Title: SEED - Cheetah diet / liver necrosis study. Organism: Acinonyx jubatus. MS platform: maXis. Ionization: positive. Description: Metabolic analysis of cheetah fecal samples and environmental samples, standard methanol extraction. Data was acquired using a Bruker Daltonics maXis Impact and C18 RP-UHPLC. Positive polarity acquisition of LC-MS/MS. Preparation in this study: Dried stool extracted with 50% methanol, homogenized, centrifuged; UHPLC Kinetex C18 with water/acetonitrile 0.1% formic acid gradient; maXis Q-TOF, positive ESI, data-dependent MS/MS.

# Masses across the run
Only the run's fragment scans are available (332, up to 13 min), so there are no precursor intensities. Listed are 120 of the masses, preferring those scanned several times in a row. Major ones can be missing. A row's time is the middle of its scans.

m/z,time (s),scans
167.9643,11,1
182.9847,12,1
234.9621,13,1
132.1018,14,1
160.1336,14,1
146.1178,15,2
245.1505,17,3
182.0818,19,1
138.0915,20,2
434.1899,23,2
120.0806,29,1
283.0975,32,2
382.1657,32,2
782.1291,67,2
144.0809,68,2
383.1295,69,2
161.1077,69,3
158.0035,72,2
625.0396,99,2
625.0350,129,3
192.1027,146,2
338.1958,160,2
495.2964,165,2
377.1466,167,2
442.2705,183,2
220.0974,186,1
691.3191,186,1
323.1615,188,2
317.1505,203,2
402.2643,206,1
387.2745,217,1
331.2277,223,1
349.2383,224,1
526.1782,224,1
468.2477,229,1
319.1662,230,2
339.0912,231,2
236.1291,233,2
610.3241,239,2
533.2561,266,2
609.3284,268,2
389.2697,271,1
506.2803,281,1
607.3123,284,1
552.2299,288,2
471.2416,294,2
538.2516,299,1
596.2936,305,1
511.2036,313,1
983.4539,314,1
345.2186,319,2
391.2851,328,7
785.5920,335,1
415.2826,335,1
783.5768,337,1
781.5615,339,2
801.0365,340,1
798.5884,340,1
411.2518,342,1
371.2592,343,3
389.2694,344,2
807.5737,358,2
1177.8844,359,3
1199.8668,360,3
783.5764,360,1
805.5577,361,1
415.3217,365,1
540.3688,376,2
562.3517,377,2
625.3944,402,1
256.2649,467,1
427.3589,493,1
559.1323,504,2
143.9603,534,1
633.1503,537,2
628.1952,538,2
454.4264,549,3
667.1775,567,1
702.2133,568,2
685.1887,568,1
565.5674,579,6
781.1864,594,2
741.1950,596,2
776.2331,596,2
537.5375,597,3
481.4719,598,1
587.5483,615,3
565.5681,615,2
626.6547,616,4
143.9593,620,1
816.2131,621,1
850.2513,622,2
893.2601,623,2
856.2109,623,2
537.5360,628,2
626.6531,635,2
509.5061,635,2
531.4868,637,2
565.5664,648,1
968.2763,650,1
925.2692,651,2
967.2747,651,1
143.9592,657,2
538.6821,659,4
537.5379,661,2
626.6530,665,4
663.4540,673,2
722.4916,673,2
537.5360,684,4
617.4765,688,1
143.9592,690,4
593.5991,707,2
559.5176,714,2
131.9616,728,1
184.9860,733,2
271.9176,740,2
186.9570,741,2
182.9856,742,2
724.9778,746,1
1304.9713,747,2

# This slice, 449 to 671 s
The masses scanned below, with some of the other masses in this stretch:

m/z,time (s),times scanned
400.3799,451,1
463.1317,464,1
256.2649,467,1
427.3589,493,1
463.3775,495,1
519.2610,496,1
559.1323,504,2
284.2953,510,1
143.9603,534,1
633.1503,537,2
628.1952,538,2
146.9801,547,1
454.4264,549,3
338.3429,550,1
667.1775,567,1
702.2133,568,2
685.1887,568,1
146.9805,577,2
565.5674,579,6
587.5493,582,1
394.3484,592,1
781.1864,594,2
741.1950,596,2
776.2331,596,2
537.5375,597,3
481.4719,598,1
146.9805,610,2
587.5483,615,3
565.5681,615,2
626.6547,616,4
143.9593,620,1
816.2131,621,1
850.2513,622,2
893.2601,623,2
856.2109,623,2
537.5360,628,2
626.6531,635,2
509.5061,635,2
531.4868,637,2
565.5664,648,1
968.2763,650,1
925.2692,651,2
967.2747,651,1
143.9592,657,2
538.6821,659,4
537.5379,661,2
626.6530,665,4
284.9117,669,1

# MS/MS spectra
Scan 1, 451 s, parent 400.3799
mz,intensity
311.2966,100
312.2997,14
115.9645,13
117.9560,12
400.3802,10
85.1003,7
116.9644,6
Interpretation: Ion formula C24H50NO3+; adduct and structure open. This scan alone may not settle the call.

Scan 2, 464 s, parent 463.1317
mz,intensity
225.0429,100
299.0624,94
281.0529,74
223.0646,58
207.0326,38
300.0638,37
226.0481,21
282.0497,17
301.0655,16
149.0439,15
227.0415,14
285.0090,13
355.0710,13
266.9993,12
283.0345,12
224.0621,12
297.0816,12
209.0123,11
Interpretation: No formula scored well. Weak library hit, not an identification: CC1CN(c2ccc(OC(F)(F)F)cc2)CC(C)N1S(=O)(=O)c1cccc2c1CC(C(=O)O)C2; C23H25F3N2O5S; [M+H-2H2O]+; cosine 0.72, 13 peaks.

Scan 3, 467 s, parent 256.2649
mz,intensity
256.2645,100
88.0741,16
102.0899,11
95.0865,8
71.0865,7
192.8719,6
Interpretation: Tentative composition C16H34NO+.

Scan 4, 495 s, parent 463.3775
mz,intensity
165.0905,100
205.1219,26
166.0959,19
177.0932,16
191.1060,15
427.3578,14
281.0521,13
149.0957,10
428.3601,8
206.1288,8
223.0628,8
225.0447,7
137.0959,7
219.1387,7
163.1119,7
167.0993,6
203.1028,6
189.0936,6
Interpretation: Likely formula C29H50O4 ([M+H]+, ion C29H51O4+). This scan alone may not settle the call.
Peaks: 427.3578 C29H47O2+; 219.1387 C14H19O2+; 205.1219 C13H17O2+; 191.1060 C12H15O2+; 165.0905 C10H13O2+; 163.1119 C11H15O+; 149.0957 C10H13O+; 137.0959 C9H13O+
Ranked candidates for C29H50O4 [M+H]+: Cc1c(C)c2c(c(C)c1O)CCC(C)(CCCC(C)CCCC(C)(O)CCCC(C)(C)O)O2 (0.18); Cc1c(C)c2c(c(C)c1O)CCC(C)(CCCC(C)CC(O)CC(C)CCCC(C)(C)O)O2 (0.06); none of these (0.76)

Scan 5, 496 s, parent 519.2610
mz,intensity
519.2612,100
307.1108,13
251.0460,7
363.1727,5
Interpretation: Tentative composition C32H36N2NaO3+. This ion alone may not settle the call.
Peaks: 519.2612 C32H36N2NaO3+ precursor; 363.1727 C25H24NaO+

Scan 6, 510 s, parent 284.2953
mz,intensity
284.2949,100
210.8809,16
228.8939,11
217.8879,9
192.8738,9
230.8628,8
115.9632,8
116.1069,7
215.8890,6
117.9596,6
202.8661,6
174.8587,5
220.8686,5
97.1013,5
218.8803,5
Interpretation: Reads as inorganic or metal-containing ion.

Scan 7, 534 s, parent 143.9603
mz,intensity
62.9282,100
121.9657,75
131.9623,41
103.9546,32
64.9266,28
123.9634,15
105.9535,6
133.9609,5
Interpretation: Reads as inorganic or metal-containing ion.

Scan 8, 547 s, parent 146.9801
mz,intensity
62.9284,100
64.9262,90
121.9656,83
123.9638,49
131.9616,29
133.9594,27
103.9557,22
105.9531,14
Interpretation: Reads as inorganic or metal-containing ion.

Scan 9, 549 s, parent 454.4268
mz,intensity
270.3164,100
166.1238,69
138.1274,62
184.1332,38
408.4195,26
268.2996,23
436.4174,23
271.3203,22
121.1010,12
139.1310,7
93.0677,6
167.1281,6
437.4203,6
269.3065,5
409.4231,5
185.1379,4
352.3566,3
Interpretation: Tentatively 10-(octadecylamino)-10-oxodecanoic acid, CCCCCCCCCCCCCCCCCCNC(=O)CCCCCCCCC(=O)O or a related isomer (C28H55NO3, [M+H]+). Likely class: Fatty Acyls.
Peaks: 436.4174 C28H54NO2+; 408.4195 C27H54NO+; 270.3164 C18H40N+; 268.2996 C18H38N+; 184.1332 C10H18NO2+; 166.1238 C10H16NO+; 138.1274 C9H16N+; 121.1010 C9H13+

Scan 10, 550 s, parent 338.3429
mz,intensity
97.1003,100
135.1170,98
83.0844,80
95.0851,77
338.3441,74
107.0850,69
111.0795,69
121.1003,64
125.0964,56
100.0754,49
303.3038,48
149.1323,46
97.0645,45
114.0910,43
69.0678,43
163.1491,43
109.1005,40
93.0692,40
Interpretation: Likely formula C22H43NO ([M+H]+, ion C22H44NO+). Likely class: Fatty Acyls.
Peaks: 338.3441 C22H44NO+ precursor; 303.3038 C22H39+; 163.1491 C12H19+; 149.1323 C11H17+; 135.1170 C10H15+; 125.0964 C8H13O+; 114.0910 C6H12NO+; 109.1005 C8H13+; 107.0850 C8H11+; 100.0754 C5H10NO+; 97.1003 C7H13+; 97.0645 C6H9O+; 95.0851 C7H11+; 93.0692 C7H9+

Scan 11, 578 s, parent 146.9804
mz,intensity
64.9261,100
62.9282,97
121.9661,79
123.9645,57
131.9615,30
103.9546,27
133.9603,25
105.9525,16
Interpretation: Reads as inorganic or metal-containing ion.

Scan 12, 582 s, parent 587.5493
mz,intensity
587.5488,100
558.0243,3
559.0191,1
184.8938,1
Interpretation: Ion formula C36H72N2NaO2+; adduct and structure open. This ion alone may not settle the call.

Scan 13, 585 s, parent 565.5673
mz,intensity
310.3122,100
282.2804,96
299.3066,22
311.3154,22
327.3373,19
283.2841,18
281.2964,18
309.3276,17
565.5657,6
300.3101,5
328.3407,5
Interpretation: Likely N-[2-(hexadecanoylamino)ethyl]octadecanamide, CCCCCCCCCCCCCCCCCC(=O)NCCNC(=O)CCCCCCCCCCCCCCC or a close isomer (C36H72N2O2, [M+H]+). Likely class: Fatty Acyls.
Peaks: 565.5657 C36H73N2O2+ precursor; 327.3373 C20H43N2O+; 310.3122 C20H40NO+; 309.3276 C20H41N2+; 299.3066 C18H39N2O+; 282.2804 C18H36NO+; 281.2964 C18H37N2+

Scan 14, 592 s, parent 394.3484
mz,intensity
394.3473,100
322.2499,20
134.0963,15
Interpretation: Ion formula C28H44N+; adduct and structure open. This scan alone may not settle the call.

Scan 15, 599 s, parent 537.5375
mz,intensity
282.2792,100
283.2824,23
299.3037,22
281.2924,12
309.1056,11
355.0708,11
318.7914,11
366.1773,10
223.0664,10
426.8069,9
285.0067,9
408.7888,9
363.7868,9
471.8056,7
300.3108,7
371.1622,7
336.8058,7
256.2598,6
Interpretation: Likely formula C34H68N2O2 ([M+H]+, ion C34H69N2O2+).
Peaks: 282.2792 C18H36NO+
Ranked candidates for C34H68N2O2 [M+H]+: N-[2-(hexadecanoylamino)ethyl]hexadecanamide, CCCCCCCCCCCCCCCC(=O)NCCNC(=O)CCCCCCCCCCCCCCC (0.23); 2-hexyl-N-[2-(2-hexyldecanoylamino)ethyl]decanamide, CCCCCCCCC(CCCCCC)C(=O)NCCNC(=O)C(CCCCCC)CCCCCCCC (0.04); none of these (0.73)

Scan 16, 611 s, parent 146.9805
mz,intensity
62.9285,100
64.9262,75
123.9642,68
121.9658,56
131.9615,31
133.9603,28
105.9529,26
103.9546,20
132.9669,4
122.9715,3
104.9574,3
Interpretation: Reads as inorganic or metal-containing ion.

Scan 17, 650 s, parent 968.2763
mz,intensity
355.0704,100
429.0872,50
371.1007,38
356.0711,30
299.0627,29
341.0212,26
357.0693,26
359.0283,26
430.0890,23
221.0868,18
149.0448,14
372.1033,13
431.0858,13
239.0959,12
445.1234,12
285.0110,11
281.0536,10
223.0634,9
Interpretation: Reads as siloxane background ion.

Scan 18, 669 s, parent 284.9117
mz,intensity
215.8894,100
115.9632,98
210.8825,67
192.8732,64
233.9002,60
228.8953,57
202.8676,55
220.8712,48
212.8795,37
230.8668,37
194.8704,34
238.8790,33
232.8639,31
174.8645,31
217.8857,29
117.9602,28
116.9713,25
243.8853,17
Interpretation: Reads as inorganic or metal-containing ion.

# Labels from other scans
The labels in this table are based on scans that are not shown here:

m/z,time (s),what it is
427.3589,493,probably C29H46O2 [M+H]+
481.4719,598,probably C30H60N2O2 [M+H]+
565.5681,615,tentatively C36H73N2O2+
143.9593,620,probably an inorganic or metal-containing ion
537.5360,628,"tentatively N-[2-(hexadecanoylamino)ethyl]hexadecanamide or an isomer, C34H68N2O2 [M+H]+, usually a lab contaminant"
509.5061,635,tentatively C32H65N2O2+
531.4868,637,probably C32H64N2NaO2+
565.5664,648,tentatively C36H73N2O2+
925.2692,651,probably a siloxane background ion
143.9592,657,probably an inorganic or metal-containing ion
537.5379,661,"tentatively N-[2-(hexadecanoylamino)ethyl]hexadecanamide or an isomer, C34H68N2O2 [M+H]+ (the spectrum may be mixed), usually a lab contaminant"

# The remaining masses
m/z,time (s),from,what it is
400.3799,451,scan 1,probably C24H50NO3+
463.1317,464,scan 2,no label
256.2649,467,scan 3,tentatively C16H34NO+
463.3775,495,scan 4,probably C29H50O4 [M+H]+
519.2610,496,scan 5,tentatively C32H36N2NaO3+
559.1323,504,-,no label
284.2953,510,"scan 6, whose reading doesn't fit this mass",no label
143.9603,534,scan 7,probably an inorganic or metal-containing ion
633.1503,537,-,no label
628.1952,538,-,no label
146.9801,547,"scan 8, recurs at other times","probably an inorganic or metal-containing ion (perhaps background, or a peak's tail)"
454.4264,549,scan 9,"tentatively 10-(octadecylamino)-10-oxodecanoic acid or an isomer, C28H55NO3 [M+H]+, usually a lab contaminant"
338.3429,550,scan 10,probably C22H43NO [M+H]+
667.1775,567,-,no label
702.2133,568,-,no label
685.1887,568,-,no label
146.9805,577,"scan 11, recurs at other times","probably an inorganic or metal-containing ion (perhaps background, or a peak's tail)"
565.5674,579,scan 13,"likely N-[2-(hexadecanoylamino)ethyl]octadecanamide or an isomer, C36H72N2O2 [M+H]+, usually a lab contaminant"
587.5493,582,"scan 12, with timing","probably [M+Na]+ of the molecule that gives 565.5674 (likely N-[2-(hexadecanoylamino)ethyl]octadecanamide or an isomer), usually a lab contaminant"
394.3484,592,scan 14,probably C28H44N+
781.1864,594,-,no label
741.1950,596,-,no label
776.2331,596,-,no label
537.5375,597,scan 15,probably C34H68N2O2 [M+H]+
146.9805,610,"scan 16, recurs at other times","probably an inorganic or metal-containing ion (perhaps background, or a peak's tail)"
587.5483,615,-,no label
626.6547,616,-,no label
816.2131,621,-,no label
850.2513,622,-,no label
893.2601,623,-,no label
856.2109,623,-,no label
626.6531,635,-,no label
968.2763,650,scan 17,probably a siloxane background ion
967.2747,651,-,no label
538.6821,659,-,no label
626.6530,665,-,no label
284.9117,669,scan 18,probably an inorganic or metal-containing ion

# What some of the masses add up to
- At 579 s, 2 masses probably come from one molecule, likely N-[2-(hexadecanoylamino)ethyl]octadecanamide or an isomer (C36H72N2O2), usually a lab contaminant: 565.5674 [M+H]+ and 587.5493 [M+Na]+.